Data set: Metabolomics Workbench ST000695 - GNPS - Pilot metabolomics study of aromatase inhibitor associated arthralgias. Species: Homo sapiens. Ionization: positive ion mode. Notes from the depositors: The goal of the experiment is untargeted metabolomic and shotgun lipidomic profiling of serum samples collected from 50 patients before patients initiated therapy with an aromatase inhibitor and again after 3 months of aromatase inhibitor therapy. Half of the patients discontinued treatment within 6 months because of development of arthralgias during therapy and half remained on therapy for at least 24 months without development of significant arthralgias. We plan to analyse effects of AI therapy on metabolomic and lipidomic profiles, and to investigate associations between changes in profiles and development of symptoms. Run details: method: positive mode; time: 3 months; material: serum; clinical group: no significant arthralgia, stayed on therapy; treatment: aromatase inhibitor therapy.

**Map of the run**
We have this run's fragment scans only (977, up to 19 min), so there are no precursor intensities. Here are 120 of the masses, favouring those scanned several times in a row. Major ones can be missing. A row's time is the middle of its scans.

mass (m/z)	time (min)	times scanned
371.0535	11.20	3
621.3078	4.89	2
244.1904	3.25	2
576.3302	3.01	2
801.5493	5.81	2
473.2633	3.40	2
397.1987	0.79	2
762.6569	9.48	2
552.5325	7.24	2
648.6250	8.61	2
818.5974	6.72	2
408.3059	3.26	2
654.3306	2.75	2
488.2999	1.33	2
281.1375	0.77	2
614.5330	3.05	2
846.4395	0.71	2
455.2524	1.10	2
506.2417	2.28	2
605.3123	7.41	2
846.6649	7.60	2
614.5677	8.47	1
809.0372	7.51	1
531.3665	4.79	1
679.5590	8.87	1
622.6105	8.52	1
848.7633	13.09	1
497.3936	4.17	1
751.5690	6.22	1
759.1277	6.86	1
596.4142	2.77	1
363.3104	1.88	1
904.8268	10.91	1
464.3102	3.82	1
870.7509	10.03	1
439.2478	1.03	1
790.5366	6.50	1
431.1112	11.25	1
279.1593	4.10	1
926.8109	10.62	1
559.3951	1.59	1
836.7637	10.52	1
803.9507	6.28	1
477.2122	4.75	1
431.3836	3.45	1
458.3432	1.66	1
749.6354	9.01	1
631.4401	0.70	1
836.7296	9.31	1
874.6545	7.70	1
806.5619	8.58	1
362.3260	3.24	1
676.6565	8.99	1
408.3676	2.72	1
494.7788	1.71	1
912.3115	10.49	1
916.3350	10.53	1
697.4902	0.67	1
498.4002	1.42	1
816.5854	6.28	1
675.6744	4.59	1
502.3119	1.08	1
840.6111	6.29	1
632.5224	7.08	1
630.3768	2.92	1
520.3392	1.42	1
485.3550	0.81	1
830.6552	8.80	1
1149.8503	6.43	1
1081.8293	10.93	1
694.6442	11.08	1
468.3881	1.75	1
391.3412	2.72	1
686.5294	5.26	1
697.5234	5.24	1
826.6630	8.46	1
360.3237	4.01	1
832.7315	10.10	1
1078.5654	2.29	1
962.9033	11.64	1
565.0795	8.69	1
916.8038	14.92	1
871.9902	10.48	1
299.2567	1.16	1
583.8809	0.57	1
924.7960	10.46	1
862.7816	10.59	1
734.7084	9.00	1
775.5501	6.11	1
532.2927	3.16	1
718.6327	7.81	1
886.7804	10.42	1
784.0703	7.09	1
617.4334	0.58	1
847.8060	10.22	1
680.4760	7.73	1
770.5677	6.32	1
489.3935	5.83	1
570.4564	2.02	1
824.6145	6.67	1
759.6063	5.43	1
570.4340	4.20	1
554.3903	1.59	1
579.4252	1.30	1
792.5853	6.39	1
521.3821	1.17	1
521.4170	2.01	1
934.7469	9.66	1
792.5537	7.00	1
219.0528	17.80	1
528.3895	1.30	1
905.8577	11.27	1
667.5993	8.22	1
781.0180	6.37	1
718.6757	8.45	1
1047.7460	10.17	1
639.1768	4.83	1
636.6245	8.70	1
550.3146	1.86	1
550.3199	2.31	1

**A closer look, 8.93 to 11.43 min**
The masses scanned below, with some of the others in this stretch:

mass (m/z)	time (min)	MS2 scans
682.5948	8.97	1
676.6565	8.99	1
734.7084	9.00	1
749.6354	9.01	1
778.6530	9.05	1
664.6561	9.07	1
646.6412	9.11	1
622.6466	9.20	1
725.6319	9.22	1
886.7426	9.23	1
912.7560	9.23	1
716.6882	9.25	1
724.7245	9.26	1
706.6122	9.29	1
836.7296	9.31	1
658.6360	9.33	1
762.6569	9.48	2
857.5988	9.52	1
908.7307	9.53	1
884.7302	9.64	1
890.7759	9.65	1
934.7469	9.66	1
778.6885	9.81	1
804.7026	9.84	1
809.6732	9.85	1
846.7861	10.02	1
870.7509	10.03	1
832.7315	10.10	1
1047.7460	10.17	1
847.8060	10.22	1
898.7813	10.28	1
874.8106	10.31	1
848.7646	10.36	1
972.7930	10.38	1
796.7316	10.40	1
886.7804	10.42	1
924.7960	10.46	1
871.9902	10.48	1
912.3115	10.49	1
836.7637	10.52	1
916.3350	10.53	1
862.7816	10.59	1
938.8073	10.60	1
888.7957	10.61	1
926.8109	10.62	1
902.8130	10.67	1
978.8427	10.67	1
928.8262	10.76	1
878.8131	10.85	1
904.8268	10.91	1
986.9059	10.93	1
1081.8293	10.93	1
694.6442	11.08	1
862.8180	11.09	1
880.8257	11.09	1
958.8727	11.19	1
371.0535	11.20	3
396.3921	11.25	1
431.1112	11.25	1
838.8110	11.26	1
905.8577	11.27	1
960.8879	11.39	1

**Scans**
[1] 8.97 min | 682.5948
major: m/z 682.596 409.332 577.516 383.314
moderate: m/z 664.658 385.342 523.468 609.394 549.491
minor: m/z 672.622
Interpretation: Likely formula C41H76O6 ([M+NH4]+, ion C41H80NO6+). Confidence 0.89. Class: Glycerolipids. This scan alone may not settle the call.
Peak assignments: 682.596 = precursor | 549.491 = C35H65O4+ (C6H15NO2 lost) | 409.332 = C25H45O4+ | 383.314 = C23H43O4+

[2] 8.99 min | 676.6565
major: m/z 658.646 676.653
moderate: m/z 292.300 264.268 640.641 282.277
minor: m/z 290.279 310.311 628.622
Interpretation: Composition C44H86NO3+; not identified further.

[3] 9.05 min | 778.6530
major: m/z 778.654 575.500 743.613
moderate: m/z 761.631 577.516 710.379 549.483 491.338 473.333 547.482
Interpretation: Best ion formula, uncertain: C47H88NO7+. This spectrum alone may not be enough to confirm it.

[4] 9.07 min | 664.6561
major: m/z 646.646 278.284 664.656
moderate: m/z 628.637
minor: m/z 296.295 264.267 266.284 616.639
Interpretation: Composition C43H86NO3+; not identified further.

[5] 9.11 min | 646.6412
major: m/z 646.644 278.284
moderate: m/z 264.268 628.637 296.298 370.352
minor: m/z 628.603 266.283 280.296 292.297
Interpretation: Neutral losses: H2O to 628.637. Ranked ion formulas (unconfirmed): C43H84NO2+ 0.28.

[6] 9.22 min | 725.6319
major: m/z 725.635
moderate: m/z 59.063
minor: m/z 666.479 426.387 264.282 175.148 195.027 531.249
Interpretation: Best ion formula, uncertain: C43H85N2O6+. Another ion of the same compound would help confirm this.

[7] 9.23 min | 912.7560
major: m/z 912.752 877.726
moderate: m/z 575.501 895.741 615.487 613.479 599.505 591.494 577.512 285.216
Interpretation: Neutral losses: NH3 to 895.741, H2O + NH3 to 877.726.

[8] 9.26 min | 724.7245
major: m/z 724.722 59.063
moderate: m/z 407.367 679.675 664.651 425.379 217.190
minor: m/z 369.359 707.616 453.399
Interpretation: Neutral losses: C2H7N to 679.675.

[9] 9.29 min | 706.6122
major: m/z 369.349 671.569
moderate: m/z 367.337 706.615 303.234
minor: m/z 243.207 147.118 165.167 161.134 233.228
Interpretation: Best ion formula, uncertain: C47H80NO3+. This scan alone may not settle the call.

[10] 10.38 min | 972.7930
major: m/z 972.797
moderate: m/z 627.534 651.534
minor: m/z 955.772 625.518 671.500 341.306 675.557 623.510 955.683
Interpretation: triacylglycerol; TG 60:10; C63H102O6; [M+NH4]+.
Peak assignments: 972.797 = precursor | 955.772 = C63H103O6+ (NH3 lost) | 675.557 = C42H75O6+ | 671.500 = C45H67O4+ | 651.534 = C43H71O4+ | 627.534 = C41H71O4+ | 625.518 = C41H69O4+ | 623.510 = C41H67O4+ | 341.306 = C21H41O3+

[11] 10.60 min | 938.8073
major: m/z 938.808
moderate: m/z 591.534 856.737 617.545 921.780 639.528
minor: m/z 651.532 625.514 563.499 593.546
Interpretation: Formula only (level 4): ion C60H108NO6+; adduct uncertain.
Peak assignments: 856.737 = C54H98NO6+ (C6H10 lost) | 651.532 = C43H71O4+ | 591.534 = C38H71O4+

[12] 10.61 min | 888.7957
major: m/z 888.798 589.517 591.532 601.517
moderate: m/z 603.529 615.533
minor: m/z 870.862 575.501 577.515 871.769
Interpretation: Composition C56H106NO6+; not identified further. Confidence 1.00. Class: Glycerolipids.
Peak assignments: 888.798 = precursor | 615.533 = C40H71O4+ | 601.517 = C39H69O4+ | 591.532 = C38H71O4+ | 589.517 = C38H69O4+ | 575.501 = C37H67O4+

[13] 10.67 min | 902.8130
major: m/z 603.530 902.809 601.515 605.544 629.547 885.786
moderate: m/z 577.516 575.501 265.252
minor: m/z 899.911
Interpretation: Formula only (level 4): ion C57H108NO6+; adduct uncertain.
Peak assignments: 885.786 = C57H105O6+ (NH3 lost) | 629.547 = C41H73O4+ | 577.516 = C37H69O4+ | 575.501 = C37H67O4+ | 265.252 = C18H33O+

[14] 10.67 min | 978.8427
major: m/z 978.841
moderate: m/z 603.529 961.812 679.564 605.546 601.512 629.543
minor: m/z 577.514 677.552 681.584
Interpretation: Precursor ion composition C63H112NO6+; no structure assigned.
Peak assignments: 978.841 = precursor | 681.584 = C45H77O4+ | 679.564 = C45H75O4+ | 677.552 = C45H73O4+

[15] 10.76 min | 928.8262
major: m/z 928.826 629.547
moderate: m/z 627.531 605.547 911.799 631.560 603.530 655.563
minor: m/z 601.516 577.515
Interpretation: Formula only (level 4): ion C59H110NO6+; adduct uncertain.
Peak assignments: 928.826 = precursor | 655.563 = C43H75O4+ | 629.547 = C41H73O4+ | 627.531 = C41H71O4+ | 605.547 = C39H73O4+ | 601.516 = C39H69O4+

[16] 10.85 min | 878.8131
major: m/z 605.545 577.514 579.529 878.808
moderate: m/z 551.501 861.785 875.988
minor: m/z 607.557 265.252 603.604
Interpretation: Formula only (level 4): ion C55H108NO6+; adduct uncertain.
Peak assignments: 551.501 = C35H67O4+ | 265.252 = C18H33O+

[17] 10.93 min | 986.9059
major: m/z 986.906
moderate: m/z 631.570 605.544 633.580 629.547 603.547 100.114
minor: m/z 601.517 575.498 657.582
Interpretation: Composition C63H120NO6+; not identified further. Confidence 1.00. Class: Glycerolipids.
Peak assignments: 986.906 = precursor | 657.582 = C43H77O4+ | 633.580 = C41H77O4+ | 631.570 = C41H75O4+ | 629.547 = C41H73O4+ | 601.517 = C39H69O4+

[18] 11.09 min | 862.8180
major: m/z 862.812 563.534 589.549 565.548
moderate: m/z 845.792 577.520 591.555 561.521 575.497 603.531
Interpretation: Formula only (level 4): ion C55H108NO5+; adduct uncertain.
Peak assignments: 845.792 = C55H105O5+ (NH3 lost) | 577.520 = C37H69O4+

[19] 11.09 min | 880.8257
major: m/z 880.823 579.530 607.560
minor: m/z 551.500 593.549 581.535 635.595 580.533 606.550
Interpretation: Level 4: C55H110NO6+.

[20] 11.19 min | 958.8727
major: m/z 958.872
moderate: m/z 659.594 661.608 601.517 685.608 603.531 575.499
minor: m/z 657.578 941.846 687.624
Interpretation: Level 4: C61H116NO6+.
Peak assignments: 958.872 = precursor | 659.594 = C43H79O4+ | 657.578 = C43H77O4+ | 601.517 = C39H69O4+

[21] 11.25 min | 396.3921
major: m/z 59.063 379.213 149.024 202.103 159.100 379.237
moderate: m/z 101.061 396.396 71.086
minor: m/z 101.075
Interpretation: Low-mass fragments fit 101.061 C5H9O2+, 71.086 C5H11+.

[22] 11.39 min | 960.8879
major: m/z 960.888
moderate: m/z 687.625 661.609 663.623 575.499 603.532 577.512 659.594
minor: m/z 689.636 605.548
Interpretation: The ion is best explained as C61H118NO6+.
Peak assignments: 960.888 = precursor | 687.625 = C45H83O4+ | 659.594 = C43H79O4+ | 605.548 = C39H73O4+ | 603.532 = C39H71O4+

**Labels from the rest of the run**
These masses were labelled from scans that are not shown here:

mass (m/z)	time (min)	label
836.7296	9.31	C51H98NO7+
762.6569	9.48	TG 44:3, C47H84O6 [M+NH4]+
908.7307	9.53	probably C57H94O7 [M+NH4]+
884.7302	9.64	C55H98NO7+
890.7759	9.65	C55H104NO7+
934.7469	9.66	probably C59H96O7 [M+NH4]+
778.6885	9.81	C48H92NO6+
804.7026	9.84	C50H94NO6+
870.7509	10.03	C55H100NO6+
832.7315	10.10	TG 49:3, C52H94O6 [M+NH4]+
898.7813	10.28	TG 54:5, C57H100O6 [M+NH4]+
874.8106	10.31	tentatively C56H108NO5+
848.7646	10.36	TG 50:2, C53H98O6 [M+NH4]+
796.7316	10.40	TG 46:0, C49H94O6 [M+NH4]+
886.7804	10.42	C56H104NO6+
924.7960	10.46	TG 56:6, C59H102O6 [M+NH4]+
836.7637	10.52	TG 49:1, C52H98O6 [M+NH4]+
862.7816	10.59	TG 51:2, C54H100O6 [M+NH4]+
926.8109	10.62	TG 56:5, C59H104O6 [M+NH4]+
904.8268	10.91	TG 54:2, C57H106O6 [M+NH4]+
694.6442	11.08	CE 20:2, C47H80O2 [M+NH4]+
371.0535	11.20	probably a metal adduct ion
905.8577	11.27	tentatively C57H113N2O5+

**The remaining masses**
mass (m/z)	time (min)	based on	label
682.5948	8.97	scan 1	probably C41H76O6 [M+NH4]+
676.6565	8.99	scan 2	probably C44H86NO3+
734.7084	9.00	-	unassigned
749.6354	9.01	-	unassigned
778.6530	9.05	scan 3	tentatively C47H88NO7+
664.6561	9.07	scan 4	probably C43H86NO3+
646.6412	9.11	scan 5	unassigned
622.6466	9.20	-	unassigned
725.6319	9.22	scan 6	tentatively C43H85N2O6+
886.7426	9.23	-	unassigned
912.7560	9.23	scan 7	unassigned
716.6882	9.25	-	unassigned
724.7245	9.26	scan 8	unassigned
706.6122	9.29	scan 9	tentatively C47H80NO3+
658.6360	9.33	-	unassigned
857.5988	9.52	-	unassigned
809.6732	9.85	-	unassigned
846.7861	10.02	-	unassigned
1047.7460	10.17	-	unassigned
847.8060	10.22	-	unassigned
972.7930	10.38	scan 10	TG 60:10, C63H102O6 [M+NH4]+
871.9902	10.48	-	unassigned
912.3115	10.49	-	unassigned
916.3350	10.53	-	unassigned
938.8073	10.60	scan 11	C60H108NO6+
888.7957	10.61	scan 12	C56H106NO6+
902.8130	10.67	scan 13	C57H108NO6+
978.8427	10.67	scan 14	C63H112NO6+
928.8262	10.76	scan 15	C59H110NO6+
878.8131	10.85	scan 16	C55H108NO6+
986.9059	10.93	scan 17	C63H120NO6+
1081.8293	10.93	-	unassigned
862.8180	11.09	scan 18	C55H108NO5+
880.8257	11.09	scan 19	C55H110NO6+
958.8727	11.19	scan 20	C61H116NO6+
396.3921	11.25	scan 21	unassigned
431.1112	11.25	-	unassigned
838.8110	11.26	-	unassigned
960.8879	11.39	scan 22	C61H118NO6+